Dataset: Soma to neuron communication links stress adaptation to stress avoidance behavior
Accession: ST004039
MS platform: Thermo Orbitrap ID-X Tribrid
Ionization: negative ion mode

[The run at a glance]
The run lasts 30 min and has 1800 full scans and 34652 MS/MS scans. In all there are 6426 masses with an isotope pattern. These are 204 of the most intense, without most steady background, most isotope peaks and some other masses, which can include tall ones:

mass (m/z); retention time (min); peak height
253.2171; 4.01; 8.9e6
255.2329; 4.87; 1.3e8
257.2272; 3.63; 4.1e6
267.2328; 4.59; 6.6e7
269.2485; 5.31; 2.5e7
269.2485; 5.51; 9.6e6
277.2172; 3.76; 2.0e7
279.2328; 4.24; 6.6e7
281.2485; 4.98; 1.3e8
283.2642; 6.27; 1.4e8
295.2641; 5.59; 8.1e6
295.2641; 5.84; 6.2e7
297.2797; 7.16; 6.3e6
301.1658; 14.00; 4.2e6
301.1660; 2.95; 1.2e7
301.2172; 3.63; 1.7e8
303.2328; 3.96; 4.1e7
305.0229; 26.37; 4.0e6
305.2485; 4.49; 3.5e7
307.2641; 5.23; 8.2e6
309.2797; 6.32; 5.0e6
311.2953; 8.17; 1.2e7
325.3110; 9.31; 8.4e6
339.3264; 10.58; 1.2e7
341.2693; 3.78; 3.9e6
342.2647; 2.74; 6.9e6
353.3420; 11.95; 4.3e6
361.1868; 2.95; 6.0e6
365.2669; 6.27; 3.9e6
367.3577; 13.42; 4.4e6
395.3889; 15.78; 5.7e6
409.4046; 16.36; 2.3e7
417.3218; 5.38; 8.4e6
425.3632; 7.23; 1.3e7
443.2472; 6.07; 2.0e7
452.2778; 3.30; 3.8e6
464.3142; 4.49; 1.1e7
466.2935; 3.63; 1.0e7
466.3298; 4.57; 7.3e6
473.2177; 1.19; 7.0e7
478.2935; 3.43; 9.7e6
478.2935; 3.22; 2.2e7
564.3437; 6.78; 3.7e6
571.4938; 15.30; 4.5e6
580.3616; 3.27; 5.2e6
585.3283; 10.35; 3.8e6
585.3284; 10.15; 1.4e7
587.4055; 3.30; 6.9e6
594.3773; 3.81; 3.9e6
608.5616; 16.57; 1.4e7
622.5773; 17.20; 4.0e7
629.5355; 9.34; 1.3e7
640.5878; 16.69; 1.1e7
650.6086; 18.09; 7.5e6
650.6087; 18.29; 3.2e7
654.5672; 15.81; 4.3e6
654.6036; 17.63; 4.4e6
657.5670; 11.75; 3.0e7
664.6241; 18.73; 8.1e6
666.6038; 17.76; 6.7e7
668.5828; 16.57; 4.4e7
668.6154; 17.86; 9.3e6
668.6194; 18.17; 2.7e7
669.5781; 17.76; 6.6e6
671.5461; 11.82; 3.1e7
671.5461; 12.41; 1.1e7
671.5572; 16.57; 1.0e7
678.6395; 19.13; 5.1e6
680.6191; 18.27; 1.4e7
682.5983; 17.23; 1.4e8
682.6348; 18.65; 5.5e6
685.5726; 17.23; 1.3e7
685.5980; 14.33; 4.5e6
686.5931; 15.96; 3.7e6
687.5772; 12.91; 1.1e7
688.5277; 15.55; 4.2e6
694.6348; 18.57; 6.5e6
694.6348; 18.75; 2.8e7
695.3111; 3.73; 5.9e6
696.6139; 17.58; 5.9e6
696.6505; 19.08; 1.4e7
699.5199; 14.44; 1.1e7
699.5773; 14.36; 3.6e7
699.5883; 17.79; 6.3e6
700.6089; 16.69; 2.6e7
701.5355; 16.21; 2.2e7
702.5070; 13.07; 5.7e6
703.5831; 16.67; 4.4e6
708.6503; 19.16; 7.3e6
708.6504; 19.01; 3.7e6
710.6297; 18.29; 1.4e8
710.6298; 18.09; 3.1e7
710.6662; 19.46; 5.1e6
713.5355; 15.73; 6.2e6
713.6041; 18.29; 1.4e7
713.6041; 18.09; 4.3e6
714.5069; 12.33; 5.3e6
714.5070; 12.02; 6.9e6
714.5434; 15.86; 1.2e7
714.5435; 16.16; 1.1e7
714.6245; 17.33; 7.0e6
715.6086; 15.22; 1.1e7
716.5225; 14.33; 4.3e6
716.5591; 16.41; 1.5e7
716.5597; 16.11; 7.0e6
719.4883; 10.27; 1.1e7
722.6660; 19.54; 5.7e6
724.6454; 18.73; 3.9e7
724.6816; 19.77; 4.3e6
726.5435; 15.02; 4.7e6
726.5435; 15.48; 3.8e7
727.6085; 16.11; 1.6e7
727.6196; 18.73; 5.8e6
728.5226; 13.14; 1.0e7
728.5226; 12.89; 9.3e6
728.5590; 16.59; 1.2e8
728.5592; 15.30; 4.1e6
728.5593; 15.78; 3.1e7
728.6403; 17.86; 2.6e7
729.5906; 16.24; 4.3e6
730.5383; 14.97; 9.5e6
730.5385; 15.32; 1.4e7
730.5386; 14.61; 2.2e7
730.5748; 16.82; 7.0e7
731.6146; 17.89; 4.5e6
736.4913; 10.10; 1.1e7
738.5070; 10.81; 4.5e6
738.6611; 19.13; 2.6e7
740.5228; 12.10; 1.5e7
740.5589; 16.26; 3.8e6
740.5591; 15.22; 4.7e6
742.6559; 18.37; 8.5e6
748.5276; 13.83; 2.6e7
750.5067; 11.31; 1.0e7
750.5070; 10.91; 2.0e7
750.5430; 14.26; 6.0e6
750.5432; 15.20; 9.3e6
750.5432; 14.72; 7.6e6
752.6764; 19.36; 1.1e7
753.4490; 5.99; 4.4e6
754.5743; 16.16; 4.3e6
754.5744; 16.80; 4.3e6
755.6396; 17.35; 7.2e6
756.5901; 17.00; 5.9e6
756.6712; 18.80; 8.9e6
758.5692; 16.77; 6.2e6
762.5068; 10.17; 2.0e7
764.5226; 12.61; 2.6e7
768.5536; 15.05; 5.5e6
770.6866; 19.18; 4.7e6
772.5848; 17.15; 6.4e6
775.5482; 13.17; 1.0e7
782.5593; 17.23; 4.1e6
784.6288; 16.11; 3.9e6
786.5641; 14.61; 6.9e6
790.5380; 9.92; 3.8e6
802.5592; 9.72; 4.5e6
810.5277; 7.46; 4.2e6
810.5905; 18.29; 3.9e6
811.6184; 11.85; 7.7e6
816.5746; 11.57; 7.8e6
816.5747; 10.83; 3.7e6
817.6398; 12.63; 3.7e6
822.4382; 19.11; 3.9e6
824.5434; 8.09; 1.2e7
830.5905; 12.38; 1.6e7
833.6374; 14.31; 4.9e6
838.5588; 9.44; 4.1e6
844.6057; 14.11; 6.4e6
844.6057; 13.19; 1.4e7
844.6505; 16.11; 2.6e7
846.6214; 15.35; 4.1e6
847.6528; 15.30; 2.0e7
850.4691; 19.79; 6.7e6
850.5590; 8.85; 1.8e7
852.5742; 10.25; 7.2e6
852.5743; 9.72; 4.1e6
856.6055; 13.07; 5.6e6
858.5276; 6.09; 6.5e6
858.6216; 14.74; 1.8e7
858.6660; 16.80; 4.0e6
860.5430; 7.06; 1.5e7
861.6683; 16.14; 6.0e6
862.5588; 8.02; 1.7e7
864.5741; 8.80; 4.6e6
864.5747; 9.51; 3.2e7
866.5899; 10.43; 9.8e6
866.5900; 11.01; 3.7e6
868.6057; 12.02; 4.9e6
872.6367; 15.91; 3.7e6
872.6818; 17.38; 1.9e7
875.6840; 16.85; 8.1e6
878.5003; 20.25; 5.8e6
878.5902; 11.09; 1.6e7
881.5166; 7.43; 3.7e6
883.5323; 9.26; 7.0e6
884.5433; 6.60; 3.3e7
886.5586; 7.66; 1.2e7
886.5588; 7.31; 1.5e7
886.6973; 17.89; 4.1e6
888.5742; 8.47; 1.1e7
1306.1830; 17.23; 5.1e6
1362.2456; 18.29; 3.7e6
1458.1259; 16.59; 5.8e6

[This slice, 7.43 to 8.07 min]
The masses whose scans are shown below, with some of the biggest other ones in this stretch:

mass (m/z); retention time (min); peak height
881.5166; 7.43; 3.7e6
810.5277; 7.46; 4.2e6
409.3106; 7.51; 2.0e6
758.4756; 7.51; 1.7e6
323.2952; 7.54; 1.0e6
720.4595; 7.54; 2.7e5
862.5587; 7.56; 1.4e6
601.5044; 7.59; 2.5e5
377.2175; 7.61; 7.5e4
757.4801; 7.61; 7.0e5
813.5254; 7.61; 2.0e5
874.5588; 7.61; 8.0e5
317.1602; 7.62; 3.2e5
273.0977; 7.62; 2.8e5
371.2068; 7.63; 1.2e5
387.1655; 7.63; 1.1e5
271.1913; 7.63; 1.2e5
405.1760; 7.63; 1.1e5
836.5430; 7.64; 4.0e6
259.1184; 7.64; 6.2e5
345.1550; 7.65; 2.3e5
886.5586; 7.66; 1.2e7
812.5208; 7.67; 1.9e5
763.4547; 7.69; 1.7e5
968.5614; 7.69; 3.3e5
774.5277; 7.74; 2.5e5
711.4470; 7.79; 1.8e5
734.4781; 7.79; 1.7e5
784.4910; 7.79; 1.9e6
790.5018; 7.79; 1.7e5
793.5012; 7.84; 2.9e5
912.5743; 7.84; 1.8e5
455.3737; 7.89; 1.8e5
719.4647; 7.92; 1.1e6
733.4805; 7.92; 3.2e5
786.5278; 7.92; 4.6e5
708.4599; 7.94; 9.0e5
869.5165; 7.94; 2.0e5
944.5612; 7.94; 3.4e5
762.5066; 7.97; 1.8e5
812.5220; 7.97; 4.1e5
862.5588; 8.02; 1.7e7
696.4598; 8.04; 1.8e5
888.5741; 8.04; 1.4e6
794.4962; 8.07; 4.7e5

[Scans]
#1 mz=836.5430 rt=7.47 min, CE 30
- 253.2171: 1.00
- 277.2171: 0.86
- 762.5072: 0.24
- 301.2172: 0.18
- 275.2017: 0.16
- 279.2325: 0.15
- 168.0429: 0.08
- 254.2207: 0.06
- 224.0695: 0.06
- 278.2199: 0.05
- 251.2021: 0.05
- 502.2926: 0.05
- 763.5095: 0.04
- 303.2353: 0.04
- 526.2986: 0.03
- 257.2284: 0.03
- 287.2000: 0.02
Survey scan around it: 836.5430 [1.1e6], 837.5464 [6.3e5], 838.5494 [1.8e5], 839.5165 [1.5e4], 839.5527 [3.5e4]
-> phosphatidylcholine; PC 18:3_18:3; C44H76NO8P; [M+CH3COO]-. Double-bond positions are not determined.
Peak assignments:
  762.5072 C43H73NO8P- (loss of C3H6O2)
  502.2926 C25H45NO7P-
  301.2172 C20H29O2-
  279.2325 C18H31O2-
  277.2171 C18H29O2-
  275.2017 C18H27O2-
  253.2171 C16H29O2-
  251.2021 C16H27O2-
  224.0695 C7H15NO5P-
  168.0429 C4H11NO4P-

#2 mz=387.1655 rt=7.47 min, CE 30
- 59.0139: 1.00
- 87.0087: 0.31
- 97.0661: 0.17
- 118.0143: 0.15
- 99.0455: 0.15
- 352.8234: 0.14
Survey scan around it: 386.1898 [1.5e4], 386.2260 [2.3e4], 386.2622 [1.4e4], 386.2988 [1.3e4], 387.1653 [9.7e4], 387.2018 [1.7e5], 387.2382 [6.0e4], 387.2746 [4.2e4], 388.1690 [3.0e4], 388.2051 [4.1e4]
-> The ion is C18H27O9-. Estimated probability 0.98.
Peak assignments:
  99.0455 C5H7O2-
  97.0661 C6H9O-
  87.0087 C3H3O3-
  59.0139 C2H3O2-

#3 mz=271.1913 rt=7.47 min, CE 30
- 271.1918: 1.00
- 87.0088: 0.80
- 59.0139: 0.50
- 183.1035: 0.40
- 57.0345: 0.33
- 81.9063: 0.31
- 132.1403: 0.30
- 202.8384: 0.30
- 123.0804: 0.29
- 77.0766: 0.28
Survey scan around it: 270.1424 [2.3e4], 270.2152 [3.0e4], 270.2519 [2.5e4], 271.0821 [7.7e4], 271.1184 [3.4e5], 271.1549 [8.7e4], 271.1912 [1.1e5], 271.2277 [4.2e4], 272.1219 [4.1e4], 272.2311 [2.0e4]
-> The ion is C15H27O4-. Estimated probability 0.97.
Peak assignments:
  271.1918 precursor
  183.1035 C10H15O3- (loss of C5H12O)
  87.0088 C3H3O3- (loss of C12H24O)
  59.0139 C2H3O2-
  57.0345 C3H5O-

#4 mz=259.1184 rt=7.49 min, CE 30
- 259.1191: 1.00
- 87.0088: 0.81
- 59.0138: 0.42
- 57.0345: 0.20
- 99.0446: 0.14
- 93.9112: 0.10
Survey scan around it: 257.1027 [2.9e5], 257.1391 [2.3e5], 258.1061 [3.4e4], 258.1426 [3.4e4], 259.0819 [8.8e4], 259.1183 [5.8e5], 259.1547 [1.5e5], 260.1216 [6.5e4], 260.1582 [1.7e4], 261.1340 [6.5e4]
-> The ion is C12H19O6-. Estimated probability 0.99.
Peak assignments:
  259.1191 precursor
  99.0446 C5H7O2- (loss of C7H12O4)
  87.0088 C3H3O3- (loss of C9H16O3)
  59.0138 C2H3O2-
  57.0345 C3H5O-

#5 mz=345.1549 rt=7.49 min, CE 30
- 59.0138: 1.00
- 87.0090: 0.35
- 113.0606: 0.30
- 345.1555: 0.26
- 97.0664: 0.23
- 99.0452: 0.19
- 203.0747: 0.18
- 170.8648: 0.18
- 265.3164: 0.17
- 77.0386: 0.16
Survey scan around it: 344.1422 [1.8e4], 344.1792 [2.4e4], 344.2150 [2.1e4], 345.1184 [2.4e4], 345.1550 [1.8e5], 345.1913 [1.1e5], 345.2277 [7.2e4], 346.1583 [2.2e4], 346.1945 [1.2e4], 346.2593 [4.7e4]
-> The ion is C16H25O8-. Estimated probability 0.97.
Peak assignments:
  345.1555 precursor
  113.0606 C6H9O2-
  99.0452 C5H7O2-
  97.0664 C6H9O-
  87.0090 C3H3O3-
  59.0138 C2H3O2-

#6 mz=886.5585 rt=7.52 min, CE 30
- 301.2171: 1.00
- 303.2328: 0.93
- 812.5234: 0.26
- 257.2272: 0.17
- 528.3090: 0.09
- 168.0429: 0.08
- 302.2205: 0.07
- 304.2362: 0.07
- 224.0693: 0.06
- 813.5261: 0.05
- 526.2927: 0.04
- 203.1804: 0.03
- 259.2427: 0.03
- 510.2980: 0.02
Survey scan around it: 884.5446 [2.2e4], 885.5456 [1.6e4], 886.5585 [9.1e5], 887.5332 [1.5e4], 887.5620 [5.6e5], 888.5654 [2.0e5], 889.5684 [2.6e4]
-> [M+CH3COO]- of PC 20:4_20:5, C48H78NO8P (rule-based lipid annotation). Double-bond positions are not determined.
Peak assignments:
  812.5234 C47H75NO8P- (loss of C3H6O2)
  528.3090 C27H47NO7P-
  303.2328 C20H31O2-
  301.2171 C20H29O2-
  257.2272 C19H29-
  224.0693 C7H15NO5P-
  168.0429 C4H11NO4P-

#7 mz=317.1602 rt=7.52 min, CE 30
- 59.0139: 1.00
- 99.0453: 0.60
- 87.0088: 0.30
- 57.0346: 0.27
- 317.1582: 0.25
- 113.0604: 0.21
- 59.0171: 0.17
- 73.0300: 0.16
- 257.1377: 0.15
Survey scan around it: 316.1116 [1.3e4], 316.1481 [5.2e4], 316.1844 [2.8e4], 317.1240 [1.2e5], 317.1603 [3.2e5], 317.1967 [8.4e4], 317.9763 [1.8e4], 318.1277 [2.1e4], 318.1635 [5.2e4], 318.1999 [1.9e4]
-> The ion is C15H25O7-. Estimated probability 0.92.
Peak assignments:
  317.1582 precursor
  113.0604 C6H9O2-
  99.0453 C5H7O2-
  87.0088 C3H3O3-
  73.0300 C3H5O2-
  59.0139 C2H3O2-
  57.0346 C3H5O-

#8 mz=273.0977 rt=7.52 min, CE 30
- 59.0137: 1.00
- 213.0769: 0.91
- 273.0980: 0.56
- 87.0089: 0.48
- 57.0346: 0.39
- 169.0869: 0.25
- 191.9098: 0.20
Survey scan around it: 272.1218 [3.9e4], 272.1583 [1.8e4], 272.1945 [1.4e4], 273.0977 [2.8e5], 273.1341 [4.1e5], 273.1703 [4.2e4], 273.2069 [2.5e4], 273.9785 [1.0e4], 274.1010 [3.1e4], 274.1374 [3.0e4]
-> The ion is C12H17O7-. Estimated probability 0.99.
Peak assignments:
  273.0980 precursor
  213.0769 C10H13O5- (loss of C2H4O2)
  169.0869 C9H13O3- (loss of C3H4O4)
  87.0089 C3H3O3- (loss of C9H14O4)
  59.0137 C2H3O2-
  57.0346 C3H5O-

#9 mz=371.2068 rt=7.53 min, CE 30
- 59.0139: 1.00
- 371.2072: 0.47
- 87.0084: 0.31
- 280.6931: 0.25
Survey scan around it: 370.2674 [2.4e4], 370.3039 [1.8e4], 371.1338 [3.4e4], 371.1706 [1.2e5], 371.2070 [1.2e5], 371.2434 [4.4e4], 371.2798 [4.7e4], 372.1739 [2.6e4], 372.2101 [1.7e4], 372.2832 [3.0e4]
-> The ion is C19H31O7-. Estimated probability 0.96.
Peak assignments:
  371.2072 precursor
  87.0084 C3H3O3-
  59.0139 C2H3O2-

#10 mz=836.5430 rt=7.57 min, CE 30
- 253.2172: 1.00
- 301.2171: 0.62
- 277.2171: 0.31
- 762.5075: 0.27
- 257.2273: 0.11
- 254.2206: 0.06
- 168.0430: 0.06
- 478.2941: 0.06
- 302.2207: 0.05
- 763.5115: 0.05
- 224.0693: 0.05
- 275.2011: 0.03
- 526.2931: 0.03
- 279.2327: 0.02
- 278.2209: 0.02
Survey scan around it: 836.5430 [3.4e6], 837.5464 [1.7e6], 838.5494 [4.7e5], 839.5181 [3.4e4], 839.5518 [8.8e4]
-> phosphatidylcholine; PC 36:6; C44H76NO8P; [M+CH3COO]-.
Peak assignments:
  762.5075 C43H73NO8P- (loss of C3H6O2)
  478.2941 C23H45NO7P-
  301.2171 C20H29O2-
  277.2171 C18H29O2-
  257.2273 C19H29-
  253.2172 C16H29O2-
  224.0693 C7H15NO5P-
  168.0430 C4H11NO4P-

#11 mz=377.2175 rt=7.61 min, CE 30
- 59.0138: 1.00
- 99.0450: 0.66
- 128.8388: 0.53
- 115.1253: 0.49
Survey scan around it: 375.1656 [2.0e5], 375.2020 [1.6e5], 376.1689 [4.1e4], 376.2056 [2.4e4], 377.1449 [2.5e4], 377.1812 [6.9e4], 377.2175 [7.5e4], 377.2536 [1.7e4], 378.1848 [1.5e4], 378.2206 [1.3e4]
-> The ion is C18H33O8-. Estimated probability 0.95.
Peak assignments:
  99.0450 C5H7O2-
  59.0138 C2H3O2-

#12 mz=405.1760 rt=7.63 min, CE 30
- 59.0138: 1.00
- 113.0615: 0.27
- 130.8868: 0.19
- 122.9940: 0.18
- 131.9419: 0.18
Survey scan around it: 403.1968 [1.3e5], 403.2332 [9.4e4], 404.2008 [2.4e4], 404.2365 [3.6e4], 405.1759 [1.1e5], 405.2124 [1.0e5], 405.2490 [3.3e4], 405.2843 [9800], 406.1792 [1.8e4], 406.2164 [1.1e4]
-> The ion is C18H29O10-. Estimated probability 0.96.
Peak assignments:
  113.0615 C6H9O2-
  59.0138 C2H3O2-

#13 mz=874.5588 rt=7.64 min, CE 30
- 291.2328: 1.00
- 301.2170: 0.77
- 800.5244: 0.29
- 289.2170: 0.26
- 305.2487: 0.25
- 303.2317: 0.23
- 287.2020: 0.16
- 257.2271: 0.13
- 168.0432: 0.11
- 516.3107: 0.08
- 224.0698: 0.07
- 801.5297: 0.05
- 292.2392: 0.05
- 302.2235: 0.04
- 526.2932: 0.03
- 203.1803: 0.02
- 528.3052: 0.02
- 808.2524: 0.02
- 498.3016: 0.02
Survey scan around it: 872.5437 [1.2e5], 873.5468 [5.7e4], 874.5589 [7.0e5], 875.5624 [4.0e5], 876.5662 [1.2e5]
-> [M+CH3COO]- of PC 19:3_20:5, C47H78NO8P (rule-based lipid annotation). Double-bond positions are not determined.
Peak assignments:
  800.5244 C46H75NO8P- (loss of C3H6O2)
  516.3107 C26H47NO7P-
  305.2487 C20H33O2-
  301.2170 C20H29O2-
  291.2328 C19H31O2-
  289.2170 C19H29O2-
  287.2020 C19H27O2-
  257.2271 C19H29-
  224.0698 C7H15NO5P-
  168.0432 C4H11NO4P-

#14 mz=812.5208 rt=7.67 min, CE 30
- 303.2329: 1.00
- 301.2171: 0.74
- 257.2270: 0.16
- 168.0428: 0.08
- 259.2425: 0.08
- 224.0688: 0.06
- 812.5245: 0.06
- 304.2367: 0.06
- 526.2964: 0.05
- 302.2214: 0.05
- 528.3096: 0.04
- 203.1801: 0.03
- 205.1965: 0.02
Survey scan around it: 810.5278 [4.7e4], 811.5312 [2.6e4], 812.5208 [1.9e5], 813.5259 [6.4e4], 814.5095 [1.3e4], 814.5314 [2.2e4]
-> The ion is C47H75NO8P-. Estimated probability 0.99.
Peak assignments:
  812.5245 precursor
  528.3096 C27H47NO7P-
  303.2329 C20H31O2-
  301.2171 C20H29O2-
  259.2425 C19H31-
  257.2270 C19H29-
  224.0688 C7H15NO5P-
  168.0428 C4H11NO4P-

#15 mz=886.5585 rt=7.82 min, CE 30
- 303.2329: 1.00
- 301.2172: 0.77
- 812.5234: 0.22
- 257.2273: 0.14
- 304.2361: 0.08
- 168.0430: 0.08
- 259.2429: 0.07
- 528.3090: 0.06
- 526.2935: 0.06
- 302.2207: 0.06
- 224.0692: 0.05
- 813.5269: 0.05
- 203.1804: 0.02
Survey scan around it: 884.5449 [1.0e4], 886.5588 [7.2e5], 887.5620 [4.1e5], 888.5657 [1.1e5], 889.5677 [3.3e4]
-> [M+CH3COO]- of PC 20:4_20:5, C48H78NO8P (rule-based lipid annotation). Chain lengths come from the fragments; sn-positions and double-bond positions are open.
Peak assignments:
  812.5234 C47H75NO8P- (loss of C3H6O2)
  528.3090 C27H47NO7P-
  526.2935 C27H45NO7P-
  303.2329 C20H31O2-
  301.2172 C20H29O2-
  259.2429 C19H31-
  257.2273 C19H29-
  224.0692 C7H15NO5P-
  168.0430 C4H11NO4P-

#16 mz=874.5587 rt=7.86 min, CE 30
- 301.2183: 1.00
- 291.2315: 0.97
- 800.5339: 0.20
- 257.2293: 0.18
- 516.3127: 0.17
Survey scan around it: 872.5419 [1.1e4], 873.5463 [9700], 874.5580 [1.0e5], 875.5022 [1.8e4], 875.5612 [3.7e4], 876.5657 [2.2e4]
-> Ion C49H81NO10P-, likely [M+HCOO]- of C48H80NO8P; structure open.

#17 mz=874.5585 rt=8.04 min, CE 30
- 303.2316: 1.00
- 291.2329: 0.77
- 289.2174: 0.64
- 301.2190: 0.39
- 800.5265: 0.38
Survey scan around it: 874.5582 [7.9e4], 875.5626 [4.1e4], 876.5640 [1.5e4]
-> Fragments are those of a phosphatidylcholine. Mass fits PC 19:4_20:4, C47H78NO8P, as [M+CH3COO]-.
Peak assignments:
  291.2329 C19H31O2-
  289.2174 C19H29O2-

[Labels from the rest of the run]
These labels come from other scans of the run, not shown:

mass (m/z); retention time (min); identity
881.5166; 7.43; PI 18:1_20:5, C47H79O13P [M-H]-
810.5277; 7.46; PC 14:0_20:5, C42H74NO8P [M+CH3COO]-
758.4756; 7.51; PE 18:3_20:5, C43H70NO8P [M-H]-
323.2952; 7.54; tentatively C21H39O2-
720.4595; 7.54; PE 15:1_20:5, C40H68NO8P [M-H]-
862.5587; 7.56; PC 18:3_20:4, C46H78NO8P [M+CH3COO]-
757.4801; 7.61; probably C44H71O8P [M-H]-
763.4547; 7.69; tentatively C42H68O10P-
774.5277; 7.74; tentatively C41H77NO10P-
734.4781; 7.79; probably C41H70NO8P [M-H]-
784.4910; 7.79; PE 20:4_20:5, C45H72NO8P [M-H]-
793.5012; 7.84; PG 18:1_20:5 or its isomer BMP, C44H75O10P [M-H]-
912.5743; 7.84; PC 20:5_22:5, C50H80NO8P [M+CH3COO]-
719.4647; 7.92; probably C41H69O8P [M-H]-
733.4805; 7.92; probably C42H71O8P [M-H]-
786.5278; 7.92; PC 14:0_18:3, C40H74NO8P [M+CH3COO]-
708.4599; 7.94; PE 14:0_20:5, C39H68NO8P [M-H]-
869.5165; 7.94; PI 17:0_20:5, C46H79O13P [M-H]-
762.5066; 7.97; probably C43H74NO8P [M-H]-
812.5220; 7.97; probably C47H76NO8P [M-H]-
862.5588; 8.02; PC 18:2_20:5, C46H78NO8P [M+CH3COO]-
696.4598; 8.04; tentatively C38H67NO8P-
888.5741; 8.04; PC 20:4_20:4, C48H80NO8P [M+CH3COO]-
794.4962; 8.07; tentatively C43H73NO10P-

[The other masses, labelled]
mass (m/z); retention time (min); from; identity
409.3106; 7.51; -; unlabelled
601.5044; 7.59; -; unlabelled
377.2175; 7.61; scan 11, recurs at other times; C18H33O8- (perhaps background, or a peak's tail)
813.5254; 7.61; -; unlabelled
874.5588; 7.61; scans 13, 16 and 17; PC 19:3_20:5, C47H78NO8P [M+CH3COO]-
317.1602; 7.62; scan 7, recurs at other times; C15H25O7- (perhaps background, or a peak's tail)
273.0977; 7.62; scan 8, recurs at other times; C12H17O7- (perhaps background, or a peak's tail)
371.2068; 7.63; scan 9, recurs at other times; C19H31O7- (perhaps background, or a peak's tail)
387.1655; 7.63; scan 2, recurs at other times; C18H27O9- (perhaps background, or a peak's tail)
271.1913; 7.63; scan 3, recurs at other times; C15H27O4- (perhaps background, or a peak's tail)
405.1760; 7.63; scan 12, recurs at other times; C18H29O10- (perhaps background, or a peak's tail)
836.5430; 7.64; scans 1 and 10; PC 18:3_18:3, C44H76NO8P [M+CH3COO]-
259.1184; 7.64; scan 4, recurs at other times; C12H19O6- (perhaps background, or a peak's tail)
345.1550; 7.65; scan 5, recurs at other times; C16H25O8- (perhaps background, or a peak's tail)
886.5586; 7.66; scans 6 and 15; PC 20:4_20:5, C48H78NO8P [M+CH3COO]-
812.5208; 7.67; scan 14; C47H75NO8P-
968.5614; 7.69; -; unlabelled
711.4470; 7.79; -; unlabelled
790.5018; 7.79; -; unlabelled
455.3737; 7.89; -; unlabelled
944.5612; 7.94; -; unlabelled